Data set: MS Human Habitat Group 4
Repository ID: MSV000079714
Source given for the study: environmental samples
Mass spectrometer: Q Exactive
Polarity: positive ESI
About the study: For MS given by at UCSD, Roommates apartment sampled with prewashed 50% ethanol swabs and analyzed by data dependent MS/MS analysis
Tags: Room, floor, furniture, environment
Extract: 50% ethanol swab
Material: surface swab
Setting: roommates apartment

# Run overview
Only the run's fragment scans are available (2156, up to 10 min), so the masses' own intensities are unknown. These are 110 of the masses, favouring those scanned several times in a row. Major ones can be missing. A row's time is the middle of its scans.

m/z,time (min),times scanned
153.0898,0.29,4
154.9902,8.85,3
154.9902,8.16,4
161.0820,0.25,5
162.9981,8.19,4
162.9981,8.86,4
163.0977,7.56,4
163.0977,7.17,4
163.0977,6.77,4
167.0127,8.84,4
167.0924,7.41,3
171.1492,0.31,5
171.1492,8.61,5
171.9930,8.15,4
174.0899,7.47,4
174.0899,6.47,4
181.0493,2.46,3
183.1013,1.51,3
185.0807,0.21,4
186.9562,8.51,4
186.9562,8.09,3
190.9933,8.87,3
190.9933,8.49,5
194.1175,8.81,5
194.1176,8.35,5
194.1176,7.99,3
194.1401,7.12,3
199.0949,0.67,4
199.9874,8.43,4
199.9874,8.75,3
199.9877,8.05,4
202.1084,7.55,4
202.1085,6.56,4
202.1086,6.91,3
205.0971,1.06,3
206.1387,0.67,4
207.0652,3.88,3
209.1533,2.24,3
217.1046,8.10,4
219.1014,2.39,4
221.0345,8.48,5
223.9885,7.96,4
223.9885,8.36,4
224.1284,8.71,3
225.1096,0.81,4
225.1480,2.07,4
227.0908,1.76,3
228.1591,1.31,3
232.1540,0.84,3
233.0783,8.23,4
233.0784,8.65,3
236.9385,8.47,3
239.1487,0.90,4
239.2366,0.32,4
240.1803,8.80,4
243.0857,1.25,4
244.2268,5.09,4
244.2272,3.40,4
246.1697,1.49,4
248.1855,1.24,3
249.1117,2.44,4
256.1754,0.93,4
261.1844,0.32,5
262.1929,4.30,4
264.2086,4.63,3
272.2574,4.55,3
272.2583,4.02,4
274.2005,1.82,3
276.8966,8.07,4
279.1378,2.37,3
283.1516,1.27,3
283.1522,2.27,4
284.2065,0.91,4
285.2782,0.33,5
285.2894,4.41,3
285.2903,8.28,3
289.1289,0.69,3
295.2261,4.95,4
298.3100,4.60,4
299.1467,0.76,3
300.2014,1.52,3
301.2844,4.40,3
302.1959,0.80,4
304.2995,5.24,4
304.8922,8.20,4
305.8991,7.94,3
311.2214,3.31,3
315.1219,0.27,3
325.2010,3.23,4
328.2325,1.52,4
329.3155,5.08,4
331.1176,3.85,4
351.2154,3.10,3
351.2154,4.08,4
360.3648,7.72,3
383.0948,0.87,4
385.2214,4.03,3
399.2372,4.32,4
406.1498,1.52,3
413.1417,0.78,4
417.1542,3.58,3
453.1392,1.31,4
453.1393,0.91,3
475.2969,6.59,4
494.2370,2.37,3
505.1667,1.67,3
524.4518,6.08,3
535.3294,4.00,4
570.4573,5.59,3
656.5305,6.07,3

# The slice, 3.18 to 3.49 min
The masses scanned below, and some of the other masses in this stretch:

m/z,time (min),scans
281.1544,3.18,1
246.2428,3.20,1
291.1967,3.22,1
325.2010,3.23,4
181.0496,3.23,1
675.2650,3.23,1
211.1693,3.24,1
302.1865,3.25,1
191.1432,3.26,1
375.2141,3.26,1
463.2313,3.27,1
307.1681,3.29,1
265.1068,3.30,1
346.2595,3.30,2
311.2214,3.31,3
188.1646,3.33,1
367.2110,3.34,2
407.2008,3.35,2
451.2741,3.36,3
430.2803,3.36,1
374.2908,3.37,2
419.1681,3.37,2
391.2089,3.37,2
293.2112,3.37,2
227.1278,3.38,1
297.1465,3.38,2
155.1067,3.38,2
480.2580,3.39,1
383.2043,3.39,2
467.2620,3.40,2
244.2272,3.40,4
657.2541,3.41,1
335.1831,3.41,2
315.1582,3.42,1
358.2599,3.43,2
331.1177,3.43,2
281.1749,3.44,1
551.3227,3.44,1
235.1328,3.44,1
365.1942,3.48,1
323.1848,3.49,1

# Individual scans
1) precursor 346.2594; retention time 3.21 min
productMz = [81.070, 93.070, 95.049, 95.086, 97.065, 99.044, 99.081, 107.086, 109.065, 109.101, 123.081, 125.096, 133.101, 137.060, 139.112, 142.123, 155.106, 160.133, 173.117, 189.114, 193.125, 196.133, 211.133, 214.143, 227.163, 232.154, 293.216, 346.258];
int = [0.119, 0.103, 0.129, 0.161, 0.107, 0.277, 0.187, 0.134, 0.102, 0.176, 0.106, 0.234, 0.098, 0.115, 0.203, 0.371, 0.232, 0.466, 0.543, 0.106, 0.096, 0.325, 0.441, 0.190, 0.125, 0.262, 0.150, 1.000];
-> Ion C18H36NO5+, likely [M+H]+ of C18H35NO5; structure open. (p = 0.85).
Annotated peaks: 81.070 C6H9+; 93.070 C7H9+; 95.049 C6H7O+; 95.086 C7H11+; 97.065 C6H9O+; 99.044 C5H7O2+; 99.081 C6H11O+; 107.086 C8H11+; 109.065 C7H9O+; 109.101 C8H13+; 123.081 C8H11O+; 133.101 C10H13+; 137.060 C8H9O2+; 139.112 C9H15O+; 142.123 C8H16NO+; 155.106 C9H15O2+ (C9H21NO3 lost); 160.133 C8H18NO2+ (C10H18O3 lost); 173.117 C9H17O3+ (C9H19NO2 lost); 189.114 C12H15NO+•; 214.143 C11H20NO3+ (C7H16O2 lost); 227.163 C13H23O3+ (C5H13NO2 lost); 232.154 C11H22NO4+ (C7H14O lost); 346.258 precursor

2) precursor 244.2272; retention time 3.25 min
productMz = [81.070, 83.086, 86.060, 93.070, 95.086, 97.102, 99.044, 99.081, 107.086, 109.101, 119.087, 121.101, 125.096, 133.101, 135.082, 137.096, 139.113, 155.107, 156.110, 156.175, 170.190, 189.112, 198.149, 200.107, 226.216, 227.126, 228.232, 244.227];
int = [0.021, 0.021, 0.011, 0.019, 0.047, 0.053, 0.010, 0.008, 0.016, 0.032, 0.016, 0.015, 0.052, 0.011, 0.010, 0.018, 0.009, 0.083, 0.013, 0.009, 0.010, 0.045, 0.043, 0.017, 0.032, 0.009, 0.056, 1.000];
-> Best ion formula, uncertain: C14H30NO2+. (p = 0.86).
Annotated peaks: 81.070 C6H9+; 83.086 C6H11+ (C8H19NO2 lost); 86.060 C4H8NO+ (C10H22O lost); 93.070 C7H9+; 95.086 C7H11+; 97.102 C7H13+ (C7H17NO2 lost); 99.044 C5H7O2+; 99.081 C6H11O+ (C8H19NO lost); 107.086 C8H11+; 109.101 C8H13+; 121.101 C9H13+; 133.101 C10H13+; 156.175 C10H22N+ (C4H8O2 lost); 170.190 C11H24N+ (C3H6O2 lost); 226.216 C14H28NO+ (H2O lost); 244.227 precursor

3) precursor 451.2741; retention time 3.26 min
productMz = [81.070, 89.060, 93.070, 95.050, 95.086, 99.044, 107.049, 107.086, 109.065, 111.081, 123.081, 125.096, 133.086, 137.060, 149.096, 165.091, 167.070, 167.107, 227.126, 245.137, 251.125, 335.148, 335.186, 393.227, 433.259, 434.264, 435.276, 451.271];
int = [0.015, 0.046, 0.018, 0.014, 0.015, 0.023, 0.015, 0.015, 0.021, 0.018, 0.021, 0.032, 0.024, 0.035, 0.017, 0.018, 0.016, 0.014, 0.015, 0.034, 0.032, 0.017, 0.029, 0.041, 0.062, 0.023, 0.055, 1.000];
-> Small ions: 167.107 C10H15O2+, 149.096 C10H13O+, 133.086 C6H13O3+, 123.081 C8H11O+, 111.081 C7H11O+, 109.065 C7H9O+, 107.086 C8H11+, 107.049 C7H7O+, 99.044 C5H7O2+, 95.086 C7H11+, 95.050 C6H7O+, 93.070 C7H9+, 89.060 C4H9O2+, 81.070 C6H9+. Possible markers: 133.086 (polyethylene glycol unit), 89.060 (polyethylene glycol unit). Formula: undetermined. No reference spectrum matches.

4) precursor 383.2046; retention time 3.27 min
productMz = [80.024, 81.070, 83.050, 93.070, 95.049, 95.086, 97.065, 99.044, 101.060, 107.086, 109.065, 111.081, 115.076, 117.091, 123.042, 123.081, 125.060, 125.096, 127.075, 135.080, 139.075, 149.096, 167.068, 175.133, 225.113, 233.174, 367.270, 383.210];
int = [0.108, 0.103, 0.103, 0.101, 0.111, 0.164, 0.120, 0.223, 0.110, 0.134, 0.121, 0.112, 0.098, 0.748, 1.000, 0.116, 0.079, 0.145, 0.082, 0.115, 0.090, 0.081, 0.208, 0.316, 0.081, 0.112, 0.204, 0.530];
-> Small ions: 149.096 C10H13O+, 135.080 C9H11O+, 127.075 C7H11O2+, 125.060 C7H9O2+, 123.081 C8H11O+, 117.091 C6H13O2+, 115.076 C6H11O2+, 111.081 C7H11O+, 109.065 C7H9O+, 107.086 C8H11+, 101.060 C5H9O2+, 99.044 C5H7O2+, 97.065 C6H9O+, 95.086 C7H11+, 95.049 C6H7O+, 93.070 C7H9+, 83.050 C5H7O+, 81.070 C6H9+, 80.024 C3H2N3+. Formula: undetermined. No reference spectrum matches.

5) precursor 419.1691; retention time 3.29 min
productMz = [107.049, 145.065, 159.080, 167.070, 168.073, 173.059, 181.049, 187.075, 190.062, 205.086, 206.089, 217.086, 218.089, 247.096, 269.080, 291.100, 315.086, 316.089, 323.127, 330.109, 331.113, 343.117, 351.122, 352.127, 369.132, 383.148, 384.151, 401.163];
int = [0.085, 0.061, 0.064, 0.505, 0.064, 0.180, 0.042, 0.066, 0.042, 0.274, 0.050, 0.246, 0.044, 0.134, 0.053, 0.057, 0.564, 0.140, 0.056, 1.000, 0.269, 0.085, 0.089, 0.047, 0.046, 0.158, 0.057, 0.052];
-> Likely syringaresinol, COc1cc(C2OCC3C(c4cc(OC)c(O)c(OC)c4)OCC23)cc(OC)c1O or a close isomer (C22H26O8, [M+H]+). (p = 0.80).
Possible structures for C22H26O8 [M+H]+ (probability): syringaresinol, COc1cc(C2OCC3C(c4cc(OC)c(O)c(OC)c4)OCC23)cc(OC)c1O, p=34%; not listed, p=66%
Annotated peaks: 107.049 C7H7O+; 145.065 C10H9O+; 159.080 C11H11O+; 167.070 C9H11O3+; 173.059 C11H9O2+; 181.049 C9H9O4+; 187.075 C12H11O2+; 205.086 C12H13O3+; 217.086 C13H13O3+; 247.096 C14H15O4+ (C8H12O4 lost); 269.080 C16H13O4+ (C6H14O4 lost); 291.100 C19H15O3+; 315.086 C17H15O6+ (C5H12O2 lost); 323.127 C20H19O4+; 330.109 C18H18O6+•; 343.117 C19H19O6+ (C3H8O2 lost); 351.122 C21H19O5+; 369.132 C21H21O6+; 383.148 C22H23O6+ (2 H2O lost)

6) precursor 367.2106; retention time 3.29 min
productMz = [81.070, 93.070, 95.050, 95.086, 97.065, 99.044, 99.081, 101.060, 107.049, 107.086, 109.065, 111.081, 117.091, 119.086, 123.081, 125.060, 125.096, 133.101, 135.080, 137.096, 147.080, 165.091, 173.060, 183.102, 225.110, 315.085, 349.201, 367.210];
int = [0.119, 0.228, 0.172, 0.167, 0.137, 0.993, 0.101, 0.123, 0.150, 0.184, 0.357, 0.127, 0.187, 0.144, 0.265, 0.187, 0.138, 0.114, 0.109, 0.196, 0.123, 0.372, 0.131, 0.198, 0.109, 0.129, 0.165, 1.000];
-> Composition C20H31O6+; not identified further. A better scan would help confirm this. (p = 0.90).
Annotated peaks: 81.070 C6H9+; 93.070 C7H9+; 95.050 C6H7O+; 95.086 C7H11+; 97.065 C6H9O+; 99.044 C5H7O2+; 99.081 C6H11O+; 101.060 C5H9O2+; 107.049 C7H7O+; 107.086 C8H11+; 109.065 C7H9O+; 111.081 C7H11O+; 117.091 C6H13O2+; 119.086 C9H11+; 123.081 C8H11O+; 125.060 C7H9O2+; 133.101 C10H13+; 135.080 C9H11O+; 137.096 C9H13O+; 147.080 C10H11O+; 165.091 C10H13O2+; 173.060 C11H9O2+; 183.102 C10H15O3+ (C10H16O3 lost); 349.201 C20H29O5+ (H2O lost); 367.210 precursor

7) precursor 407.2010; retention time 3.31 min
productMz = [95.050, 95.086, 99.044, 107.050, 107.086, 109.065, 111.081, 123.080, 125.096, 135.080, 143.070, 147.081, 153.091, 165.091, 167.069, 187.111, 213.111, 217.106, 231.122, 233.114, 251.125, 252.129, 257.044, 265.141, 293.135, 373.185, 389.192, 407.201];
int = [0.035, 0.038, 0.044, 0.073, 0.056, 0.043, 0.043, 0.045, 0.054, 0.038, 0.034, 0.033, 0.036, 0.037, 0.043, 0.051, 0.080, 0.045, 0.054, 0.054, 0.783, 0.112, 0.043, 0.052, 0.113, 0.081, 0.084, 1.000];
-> Precursor loses H2O to 389.192. Small ions: 123.080 C8H11O+, 111.081 C7H11O+, 109.065 C7H9O+, 107.086 C8H11+, 107.050 C7H7O+, 99.044 C5H7O2+. Formula: undetermined. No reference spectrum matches.

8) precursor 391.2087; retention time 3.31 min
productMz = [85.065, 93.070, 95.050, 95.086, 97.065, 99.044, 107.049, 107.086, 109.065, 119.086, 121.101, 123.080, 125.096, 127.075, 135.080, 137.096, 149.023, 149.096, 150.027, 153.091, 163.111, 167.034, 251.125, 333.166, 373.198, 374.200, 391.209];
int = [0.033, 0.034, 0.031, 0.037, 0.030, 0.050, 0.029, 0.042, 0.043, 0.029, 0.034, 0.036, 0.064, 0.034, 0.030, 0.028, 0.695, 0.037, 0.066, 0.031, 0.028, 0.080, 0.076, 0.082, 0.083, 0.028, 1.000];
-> Best ion formula, uncertain: C20H32NaO6+. (p = 0.67).
Annotated peaks: 85.065 C5H9O+; 93.070 C7H9+; 95.050 C6H7O+; 95.086 C7H11+; 97.065 C6H9O+; 99.044 C5H7O2+; 107.049 C7H7O+; 107.086 C8H11+; 109.065 C7H9O+; 119.086 C9H11+; 121.101 C9H13+; 123.080 C8H11O+; 127.075 C7H11O2+; 135.080 C9H11O+; 137.096 C9H13O+; 149.023 C8H5O3+; 149.096 C10H13O+; 153.091 C9H13O2+; 163.111 C11H15O+; 167.034 C8H7O4+; 251.125 C12H20NaO4+ (C8H12O2 lost); 333.166 C17H26NaO5+ (C3H6O lost); 373.198 C20H30NaO5+ (H2O lost); 391.209 precursor

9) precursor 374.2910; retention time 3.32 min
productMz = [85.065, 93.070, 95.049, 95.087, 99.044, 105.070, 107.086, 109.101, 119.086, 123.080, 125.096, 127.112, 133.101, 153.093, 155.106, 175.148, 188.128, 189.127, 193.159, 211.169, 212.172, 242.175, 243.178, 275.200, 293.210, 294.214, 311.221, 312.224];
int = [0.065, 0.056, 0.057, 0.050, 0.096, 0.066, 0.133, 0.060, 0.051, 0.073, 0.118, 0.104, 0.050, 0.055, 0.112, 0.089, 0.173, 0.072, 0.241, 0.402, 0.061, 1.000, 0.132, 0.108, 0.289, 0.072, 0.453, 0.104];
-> Best ion formula, uncertain: C20H40NO5+. (p = 0.75).
Annotated peaks: 85.065 C5H9O+; 93.070 C7H9+; 95.049 C6H7O+; 99.044 C5H7O2+; 105.070 C8H9+; 107.086 C8H11+; 109.101 C8H13+; 119.086 C9H11+; 123.080 C8H11O+; 127.112 C8H15O+; 133.101 C10H13+; 155.106 C9H15O2+; 175.148 C13H19+; 188.128 C9H18NO3+ (C11H22O2 lost); 189.127 C13H17O+; 193.159 C13H21O+; 211.169 C13H23O2+ (C7H17NO3 lost); 242.175 C13H24NO3+ (C7H16O2 lost); 275.200 C18H27O2+; 293.210 C18H29O3+; 311.221 C18H31O4+

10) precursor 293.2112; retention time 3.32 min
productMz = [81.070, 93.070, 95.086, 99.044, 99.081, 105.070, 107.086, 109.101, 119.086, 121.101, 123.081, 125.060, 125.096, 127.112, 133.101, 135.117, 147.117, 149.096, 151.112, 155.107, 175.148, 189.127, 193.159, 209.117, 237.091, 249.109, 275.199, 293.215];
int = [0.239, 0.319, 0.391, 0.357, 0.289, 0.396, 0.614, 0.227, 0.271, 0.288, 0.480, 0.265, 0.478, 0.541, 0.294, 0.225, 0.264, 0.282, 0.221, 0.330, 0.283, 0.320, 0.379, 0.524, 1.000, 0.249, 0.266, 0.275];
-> Composition C18H29O3+; not identified further. (p = 1.00).
Annotated peaks: 81.070 C6H9+; 93.070 C7H9+; 95.086 C7H11+ (C11H18O3 lost); 99.044 C5H7O2+ (C13H22O lost); 99.081 C6H11O+ (C12H18O2 lost); 105.070 C8H9+ (C10H20O3 lost); 107.086 C8H11+ (C10H18O3 lost); 109.101 C8H13+ (C10H16O3 lost); 119.086 C9H11+ (C9H18O3 lost); 121.101 C9H13+ (C9H16O3 lost); 123.081 C8H11O+ (C10H18O2 lost); 125.060 C7H9O2+ (C11H20O lost); 127.112 C8H15O+ (C10H14O2 lost); 133.101 C10H13+ (C8H16O3 lost); 135.117 C10H15+ (C8H14O3 lost); 147.117 C11H15+ (C7H14O3 lost); 149.096 C10H13O+ (C8H16O2 lost); 151.112 C10H15O+ (C8H14O2 lost); 155.107 C9H15O2+ (C9H14O lost); 175.148 C13H19+ (C5H10O3 lost); 189.127 C13H17O+ (C5H12O2 lost); 193.159 C13H21O+ (C5H8O2 lost); 209.117 C12H17O3+ (C6H12 lost); 275.199 C18H27O2+ (H2O lost)

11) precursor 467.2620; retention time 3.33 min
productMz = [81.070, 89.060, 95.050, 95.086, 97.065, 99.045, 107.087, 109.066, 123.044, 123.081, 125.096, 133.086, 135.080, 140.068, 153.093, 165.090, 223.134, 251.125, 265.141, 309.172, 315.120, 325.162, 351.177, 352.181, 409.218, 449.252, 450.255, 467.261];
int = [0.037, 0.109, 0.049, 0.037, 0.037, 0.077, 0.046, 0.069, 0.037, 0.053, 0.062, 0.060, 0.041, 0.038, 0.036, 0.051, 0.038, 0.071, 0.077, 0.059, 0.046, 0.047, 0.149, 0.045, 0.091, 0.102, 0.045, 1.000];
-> Ion C23H40NaO8+, likely [M+Na]+ of C23H40O8; structure open. A better scan would help confirm this. (p = 0.73).
Annotated peaks: 81.070 C6H9+; 89.060 C4H9O2+; 95.050 C6H7O+; 95.086 C7H11+; 97.065 C6H9O+; 99.045 C5H7O2+; 123.044 C7H7O2+; 123.081 C8H11O+; 133.086 C6H13O3+; 135.080 C9H11O+; 165.090 C10H13O2+; 251.125 C12H20NaO4+; 265.141 C13H22NaO4+; 325.162 C15H26NaO6+ (C8H14O2 lost); 351.177 C17H28NaO6+ (C6H12O2 lost); 449.252 C23H38NaO7+ (H2O lost); 467.261 precursor

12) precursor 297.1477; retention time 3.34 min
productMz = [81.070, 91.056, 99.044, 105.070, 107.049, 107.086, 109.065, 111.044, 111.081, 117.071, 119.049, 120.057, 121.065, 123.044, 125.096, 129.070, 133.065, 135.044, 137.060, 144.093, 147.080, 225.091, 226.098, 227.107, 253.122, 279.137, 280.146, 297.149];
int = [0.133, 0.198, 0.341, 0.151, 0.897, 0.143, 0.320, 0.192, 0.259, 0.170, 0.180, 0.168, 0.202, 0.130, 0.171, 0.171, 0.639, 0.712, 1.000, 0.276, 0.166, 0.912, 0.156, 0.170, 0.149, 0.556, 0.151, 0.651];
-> Best ion formula, uncertain: C19H21O3+. A better scan would help confirm this. (p = 0.89).
Annotated peaks: 81.070 C6H9+; 99.044 C5H7O2+ (C14H14O lost); 105.070 C8H9+ (C11H12O3 lost); 107.049 C7H7O+ (C12H14O2 lost); 107.086 C8H11+ (C11H10O3 lost); 109.065 C7H9O+ (C12H12O2 lost); 111.044 C6H7O2+ (C13H14O lost); 111.081 C7H11O+ (C12H10O2 lost); 119.049 C8H7O+ (C11H14O2 lost); 120.057 C8H8O+•; 121.065 C8H9O+ (C11H12O2 lost); 123.044 C7H7O2+ (C12H14O lost); 129.070 C10H9+ (C9H12O3 lost); 133.065 C9H9O+ (C10H12O2 lost); 135.044 C8H7O2+ (C11H14O lost); 137.060 C8H9O2+ (C11H12O lost); 144.093 C11H12+•; 147.080 C10H11O+ (C9H10O2 lost); 225.091 C15H13O2+ (C4H8O lost); 227.107 C15H15O2+ (C4H6O lost); 253.122 C17H17O2+ (C2H4O lost); 279.137 C19H19O2+ (H2O lost); 280.146 C19H20O2+•; 297.149 precursor

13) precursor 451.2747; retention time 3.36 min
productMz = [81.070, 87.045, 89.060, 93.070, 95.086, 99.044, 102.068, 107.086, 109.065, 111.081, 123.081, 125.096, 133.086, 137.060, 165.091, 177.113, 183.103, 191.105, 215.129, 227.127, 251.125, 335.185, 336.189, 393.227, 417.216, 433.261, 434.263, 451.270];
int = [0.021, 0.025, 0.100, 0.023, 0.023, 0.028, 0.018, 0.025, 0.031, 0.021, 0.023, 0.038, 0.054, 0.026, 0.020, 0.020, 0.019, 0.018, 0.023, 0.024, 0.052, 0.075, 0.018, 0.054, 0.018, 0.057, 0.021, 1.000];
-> Small ions: 133.086 C6H13O3+, 123.081 C8H11O+, 111.081 C7H11O+, 109.065 C7H9O+, 107.086 C8H11+, 99.044 C5H7O2+, 95.086 C7H11+, 93.070 C7H9+, 89.060 C4H9O2+, 87.045 C4H7O2+, 81.070 C6H9+. Possible markers: 133.086 (polyethylene glycol unit), 89.060 (polyethylene glycol unit). Formula: undetermined. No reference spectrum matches.

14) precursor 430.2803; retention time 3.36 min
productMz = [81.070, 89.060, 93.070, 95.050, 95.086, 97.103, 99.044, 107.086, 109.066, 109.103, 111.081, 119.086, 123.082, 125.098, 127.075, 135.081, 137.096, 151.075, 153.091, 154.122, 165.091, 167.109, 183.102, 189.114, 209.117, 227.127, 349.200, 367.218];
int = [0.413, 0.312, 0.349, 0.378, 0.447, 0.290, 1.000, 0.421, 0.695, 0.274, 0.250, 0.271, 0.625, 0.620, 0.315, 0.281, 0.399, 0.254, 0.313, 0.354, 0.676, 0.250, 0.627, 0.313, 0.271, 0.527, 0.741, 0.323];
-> Best ion formula, uncertain: C22H40NO7+. A better scan would help confirm this. (p = 0.84).
Annotated peaks: 81.070 C6H9+; 89.060 C4H9O2+; 93.070 C7H9+; 95.050 C6H7O+; 95.086 C7H11+; 99.044 C5H7O2+; 107.086 C8H11+; 111.081 C7H11O+; 119.086 C9H11+; 127.075 C7H11O2+; 135.081 C9H11O+; 137.096 C9H13O+; 151.075 C9H11O2+; 153.091 C9H13O2+; 154.122 C9H16NO+; 165.091 C10H13O2+; 183.102 C10H15O3+; 189.114 C12H15NO+•; 209.117 C12H17O3+; 227.127 C12H19O4+; 349.200 C20H29O5+

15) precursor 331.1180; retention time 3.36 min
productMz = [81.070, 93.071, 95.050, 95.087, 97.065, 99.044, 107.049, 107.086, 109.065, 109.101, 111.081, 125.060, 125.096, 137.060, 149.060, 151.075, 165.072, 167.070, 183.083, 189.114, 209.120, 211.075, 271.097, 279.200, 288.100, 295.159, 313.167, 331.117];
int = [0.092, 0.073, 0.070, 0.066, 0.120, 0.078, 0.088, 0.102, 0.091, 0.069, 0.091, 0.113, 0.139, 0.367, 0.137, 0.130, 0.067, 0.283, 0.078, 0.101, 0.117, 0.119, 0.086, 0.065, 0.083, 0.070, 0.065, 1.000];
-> Best ion formula, uncertain: C18H19O6+. (p = 0.81).
Annotated peaks: 81.070 C6H9+; 95.050 C6H7O+; 97.065 C6H9O+; 99.044 C5H7O2+; 107.049 C7H7O+; 107.086 C8H11+; 109.065 C7H9O+; 109.101 C8H13+; 111.081 C7H11O+; 125.060 C7H9O2+; 137.060 C8H9O2+ (C10H10O4 lost); 149.060 C9H9O2+ (C9H10O4 lost); 151.075 C9H11O2+ (C9H8O4 lost); 167.070 C9H11O3+ (C9H8O3 lost); 211.075 C14H11O2+ (C4H8O4 lost); 271.097 C16H15O4+ (C2H4O2 lost); 288.100 C16H16O5+•; 331.117 precursor

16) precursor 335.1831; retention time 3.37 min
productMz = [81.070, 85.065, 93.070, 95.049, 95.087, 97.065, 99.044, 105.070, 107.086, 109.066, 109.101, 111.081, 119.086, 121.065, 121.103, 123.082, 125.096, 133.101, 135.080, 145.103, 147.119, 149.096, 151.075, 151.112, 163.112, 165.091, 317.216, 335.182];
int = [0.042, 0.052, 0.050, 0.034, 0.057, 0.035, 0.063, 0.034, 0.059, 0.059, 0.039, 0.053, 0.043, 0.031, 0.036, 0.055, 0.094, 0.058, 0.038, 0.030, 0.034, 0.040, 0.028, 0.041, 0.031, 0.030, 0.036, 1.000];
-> Small ions: 163.112 C11H15O+, 151.112 C10H15O+, 149.096 C10H13O+, 135.080 C9H11O+, 133.101 C10H13+, 121.065 C8H9O+, 119.086 C9H11+, 111.081 C7H11O+, 109.101 C8H13+, 107.086 C8H11+, 105.070 C8H9+, 99.044 C5H7O2+, 97.065 C6H9O+, 95.049 C6H7O+, 93.070 C7H9+, 85.065 C5H9O+, 81.070 C6H9+. Formula: undetermined. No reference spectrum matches.

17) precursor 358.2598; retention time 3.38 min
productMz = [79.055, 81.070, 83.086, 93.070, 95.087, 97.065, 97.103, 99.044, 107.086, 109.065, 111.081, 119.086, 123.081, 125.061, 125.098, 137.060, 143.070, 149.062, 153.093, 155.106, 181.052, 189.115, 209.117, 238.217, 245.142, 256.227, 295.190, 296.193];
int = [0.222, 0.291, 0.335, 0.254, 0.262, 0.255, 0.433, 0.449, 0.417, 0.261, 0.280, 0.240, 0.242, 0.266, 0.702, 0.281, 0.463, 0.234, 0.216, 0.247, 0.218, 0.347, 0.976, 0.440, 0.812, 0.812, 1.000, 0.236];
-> Best ion formula, uncertain: C19H36NO5+. A better scan would help confirm this. (p = 0.75).
Annotated peaks: 79.055 C6H7+; 81.070 C6H9+; 83.086 C6H11+; 93.070 C7H9+; 97.065 C6H9O+; 99.044 C5H7O2+; 107.086 C8H11+; 109.065 C7H9O+; 111.081 C7H11O+; 119.086 C9H11+; 123.081 C8H11O+; 137.060 C8H9O2+; 143.070 C7H11O3+; 155.106 C9H15O2+; 189.115 C12H15NO+•; 238.217 C15H28NO+ (C4H8O4 lost); 256.227 C15H30NO2+ (C4H6O3 lost); 295.190 C17H27O4+

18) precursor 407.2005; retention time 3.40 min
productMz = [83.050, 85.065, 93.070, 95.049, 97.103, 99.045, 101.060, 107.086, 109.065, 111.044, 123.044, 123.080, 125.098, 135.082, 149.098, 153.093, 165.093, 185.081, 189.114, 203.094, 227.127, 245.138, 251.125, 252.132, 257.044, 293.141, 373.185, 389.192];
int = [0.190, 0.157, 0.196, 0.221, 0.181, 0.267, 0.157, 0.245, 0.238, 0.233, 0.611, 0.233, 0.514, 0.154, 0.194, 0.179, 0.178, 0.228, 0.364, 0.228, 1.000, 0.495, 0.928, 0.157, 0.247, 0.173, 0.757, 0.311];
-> Small ions: 123.080 C8H11O+, 123.044 C7H7O2+, 111.044 C6H7O2+, 109.065 C7H9O+, 107.086 C8H11+, 101.060 C5H9O2+, 95.049 C6H7O+, 93.070 C7H9+, 85.065 C5H9O+. Formula: undetermined. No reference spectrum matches.

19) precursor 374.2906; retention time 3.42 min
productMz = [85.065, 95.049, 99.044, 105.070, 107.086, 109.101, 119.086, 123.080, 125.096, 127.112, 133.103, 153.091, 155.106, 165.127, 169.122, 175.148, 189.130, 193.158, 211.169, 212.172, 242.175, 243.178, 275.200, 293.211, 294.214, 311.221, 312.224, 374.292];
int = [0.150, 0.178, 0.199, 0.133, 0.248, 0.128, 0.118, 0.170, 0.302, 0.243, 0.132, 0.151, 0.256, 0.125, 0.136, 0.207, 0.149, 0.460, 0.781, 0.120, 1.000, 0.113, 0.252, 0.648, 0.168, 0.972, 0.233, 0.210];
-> Best ion formula, uncertain: C20H40NO5+. (p = 0.75).
Annotated peaks: 85.065 C5H9O+; 95.049 C6H7O+; 99.044 C5H7O2+; 105.070 C8H9+; 107.086 C8H11+; 109.101 C8H13+; 119.086 C9H11+; 123.080 C8H11O+; 127.112 C8H15O+; 153.091 C9H13O2+; 155.106 C9H15O2+; 165.127 C11H17O+; 169.122 C10H17O2+; 175.148 C13H19+; 193.158 C13H21O+; 211.169 C13H23O2+ (C7H17NO3 lost); 242.175 C13H24NO3+ (C7H16O2 lost); 275.200 C18H27O2+; 293.211 C18H29O3+; 311.221 C18H31O4+; 374.292 precursor

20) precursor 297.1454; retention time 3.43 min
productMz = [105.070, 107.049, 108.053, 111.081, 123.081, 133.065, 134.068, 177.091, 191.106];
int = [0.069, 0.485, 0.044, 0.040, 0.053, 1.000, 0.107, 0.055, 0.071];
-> Candidate ion formulas, none certain: C12H26O6P+, score 0.83; C17H22NaO3+, score 0.14. The first would be C12H25O6P as [M+H]+. Assuming C12H26O6P+: assigned product ions: 191.106 C12H15O2+, 177.091 C11H13O2+, 133.065 C9H9O+, 123.081 C8H11O+, 111.081 C7H11O+, 107.049 C7H7O+, 105.070 C8H9+. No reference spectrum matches.

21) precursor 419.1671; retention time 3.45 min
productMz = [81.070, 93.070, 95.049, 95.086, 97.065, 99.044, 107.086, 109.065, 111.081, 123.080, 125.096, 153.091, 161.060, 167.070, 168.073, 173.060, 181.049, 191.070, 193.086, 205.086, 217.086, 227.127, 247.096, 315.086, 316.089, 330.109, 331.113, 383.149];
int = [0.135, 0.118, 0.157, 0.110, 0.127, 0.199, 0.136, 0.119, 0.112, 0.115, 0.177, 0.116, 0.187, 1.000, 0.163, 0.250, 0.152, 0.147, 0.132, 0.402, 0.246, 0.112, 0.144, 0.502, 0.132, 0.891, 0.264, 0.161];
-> Tentatively syringaresinol, COc1cc(C2OCC3C(c4cc(OC)c(O)c(OC)c4)OCC23)cc(OC)c1O (C22H26O8, [M+H]+). (p = 0.58).
Possible structures for C22H26O8 [M+H]+ (probability): syringaresinol, COc1cc(C2OCC3C(c4cc(OC)c(O)c(OC)c4)OCC23)cc(OC)c1O, p=58%; COc1cc(O)cc(OC)c1C1OCC2C(c3c(OC)cc(O)cc3OC)OCC12, p=3%; not listed, p=39%
Annotated peaks: 81.070 C6H9+; 93.070 C7H9+; 95.049 C6H7O+; 95.086 C7H11+; 97.065 C6H9O+; 99.044 C5H7O2+; 107.086 C8H11+; 109.065 C7H9O+; 111.081 C7H11O+; 123.080 C8H11O+; 153.091 C9H13O2+; 161.060 C10H9O2+; 167.070 C9H11O3+; 173.060 C11H9O2+; 181.049 C9H9O4+; 191.070 C11H11O3+; 193.086 C11H13O3+; 205.086 C12H13O3+; 217.086 C13H13O3+; 247.096 C14H15O4+ (C8H12O4 lost); 315.086 C17H15O6+ (C5H12O2 lost); 330.109 C18H18O6+•; 383.149 C22H23O6+ (2 H2O lost)

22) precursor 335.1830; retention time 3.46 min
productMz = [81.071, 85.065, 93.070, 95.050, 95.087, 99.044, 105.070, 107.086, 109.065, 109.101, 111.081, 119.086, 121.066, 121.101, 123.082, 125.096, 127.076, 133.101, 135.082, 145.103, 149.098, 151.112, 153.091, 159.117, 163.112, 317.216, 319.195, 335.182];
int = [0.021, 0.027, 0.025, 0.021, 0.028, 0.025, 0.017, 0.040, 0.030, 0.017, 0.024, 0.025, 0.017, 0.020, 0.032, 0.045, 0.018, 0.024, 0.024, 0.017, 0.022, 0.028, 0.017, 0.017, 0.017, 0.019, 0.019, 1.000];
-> Ion C17H28NaO5+, likely [M+Na]+ of C17H28O5; structure open. Another ion of the same compound would help confirm this. (p = 0.74).
Annotated peaks: 85.065 C5H9O+; 93.070 C7H9+; 95.050 C6H7O+; 99.044 C5H7O2+; 105.070 C8H9+; 107.086 C8H11+; 109.065 C7H9O+; 109.101 C8H13+; 111.081 C7H11O+; 119.086 C9H11+; 121.101 C9H13+; 127.076 C7H11O2+; 133.101 C10H13+; 151.112 C10H15O+ (C7H13NaO4 lost); 153.091 C9H13O2+ (C8H15NaO3 lost); 159.117 C12H15+; 163.112 C11H15O+ (C6H13NaO4 lost); 335.182 precursor

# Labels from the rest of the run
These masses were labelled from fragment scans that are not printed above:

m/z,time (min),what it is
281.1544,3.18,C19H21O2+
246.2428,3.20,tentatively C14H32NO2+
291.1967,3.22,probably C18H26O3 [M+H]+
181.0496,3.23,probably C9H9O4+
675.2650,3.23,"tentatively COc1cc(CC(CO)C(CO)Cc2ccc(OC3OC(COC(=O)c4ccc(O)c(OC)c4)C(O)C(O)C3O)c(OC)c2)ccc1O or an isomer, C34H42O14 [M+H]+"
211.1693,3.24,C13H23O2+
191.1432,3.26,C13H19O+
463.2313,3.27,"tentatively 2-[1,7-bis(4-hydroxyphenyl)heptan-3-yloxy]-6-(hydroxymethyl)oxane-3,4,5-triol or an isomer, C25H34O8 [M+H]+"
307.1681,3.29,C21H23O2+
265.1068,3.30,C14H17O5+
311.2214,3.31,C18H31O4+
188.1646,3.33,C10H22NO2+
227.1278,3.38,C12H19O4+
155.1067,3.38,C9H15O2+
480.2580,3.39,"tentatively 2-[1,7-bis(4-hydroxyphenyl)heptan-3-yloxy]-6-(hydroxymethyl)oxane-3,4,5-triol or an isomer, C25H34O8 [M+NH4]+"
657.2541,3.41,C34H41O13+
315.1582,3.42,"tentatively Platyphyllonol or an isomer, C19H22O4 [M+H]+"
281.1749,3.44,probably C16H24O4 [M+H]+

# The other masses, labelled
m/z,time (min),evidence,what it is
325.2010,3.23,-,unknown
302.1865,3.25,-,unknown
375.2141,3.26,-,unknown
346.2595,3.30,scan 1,probably C18H35NO5 [M+H]+
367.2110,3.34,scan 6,probably C20H31O6+
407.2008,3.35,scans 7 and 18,unknown
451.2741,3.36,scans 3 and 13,unknown
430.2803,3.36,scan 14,tentatively C22H40NO7+
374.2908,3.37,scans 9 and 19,tentatively C20H40NO5+
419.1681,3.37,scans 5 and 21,"likely syringaresinol or an isomer, C22H26O8 [M+H]+"
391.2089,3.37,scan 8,tentatively C20H32NaO6+
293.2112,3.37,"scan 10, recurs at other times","C18H29O3+ (perhaps background, or a peak's tail)"
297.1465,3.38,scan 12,tentatively C19H21O3+
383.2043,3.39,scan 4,unknown
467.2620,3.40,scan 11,probably C23H40O8 [M+Na]+
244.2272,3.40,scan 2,tentatively C14H30NO2+
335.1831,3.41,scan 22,probably C17H28O5 [M+Na]+
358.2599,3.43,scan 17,tentatively C19H36NO5+
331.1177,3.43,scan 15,tentatively C18H19O6+
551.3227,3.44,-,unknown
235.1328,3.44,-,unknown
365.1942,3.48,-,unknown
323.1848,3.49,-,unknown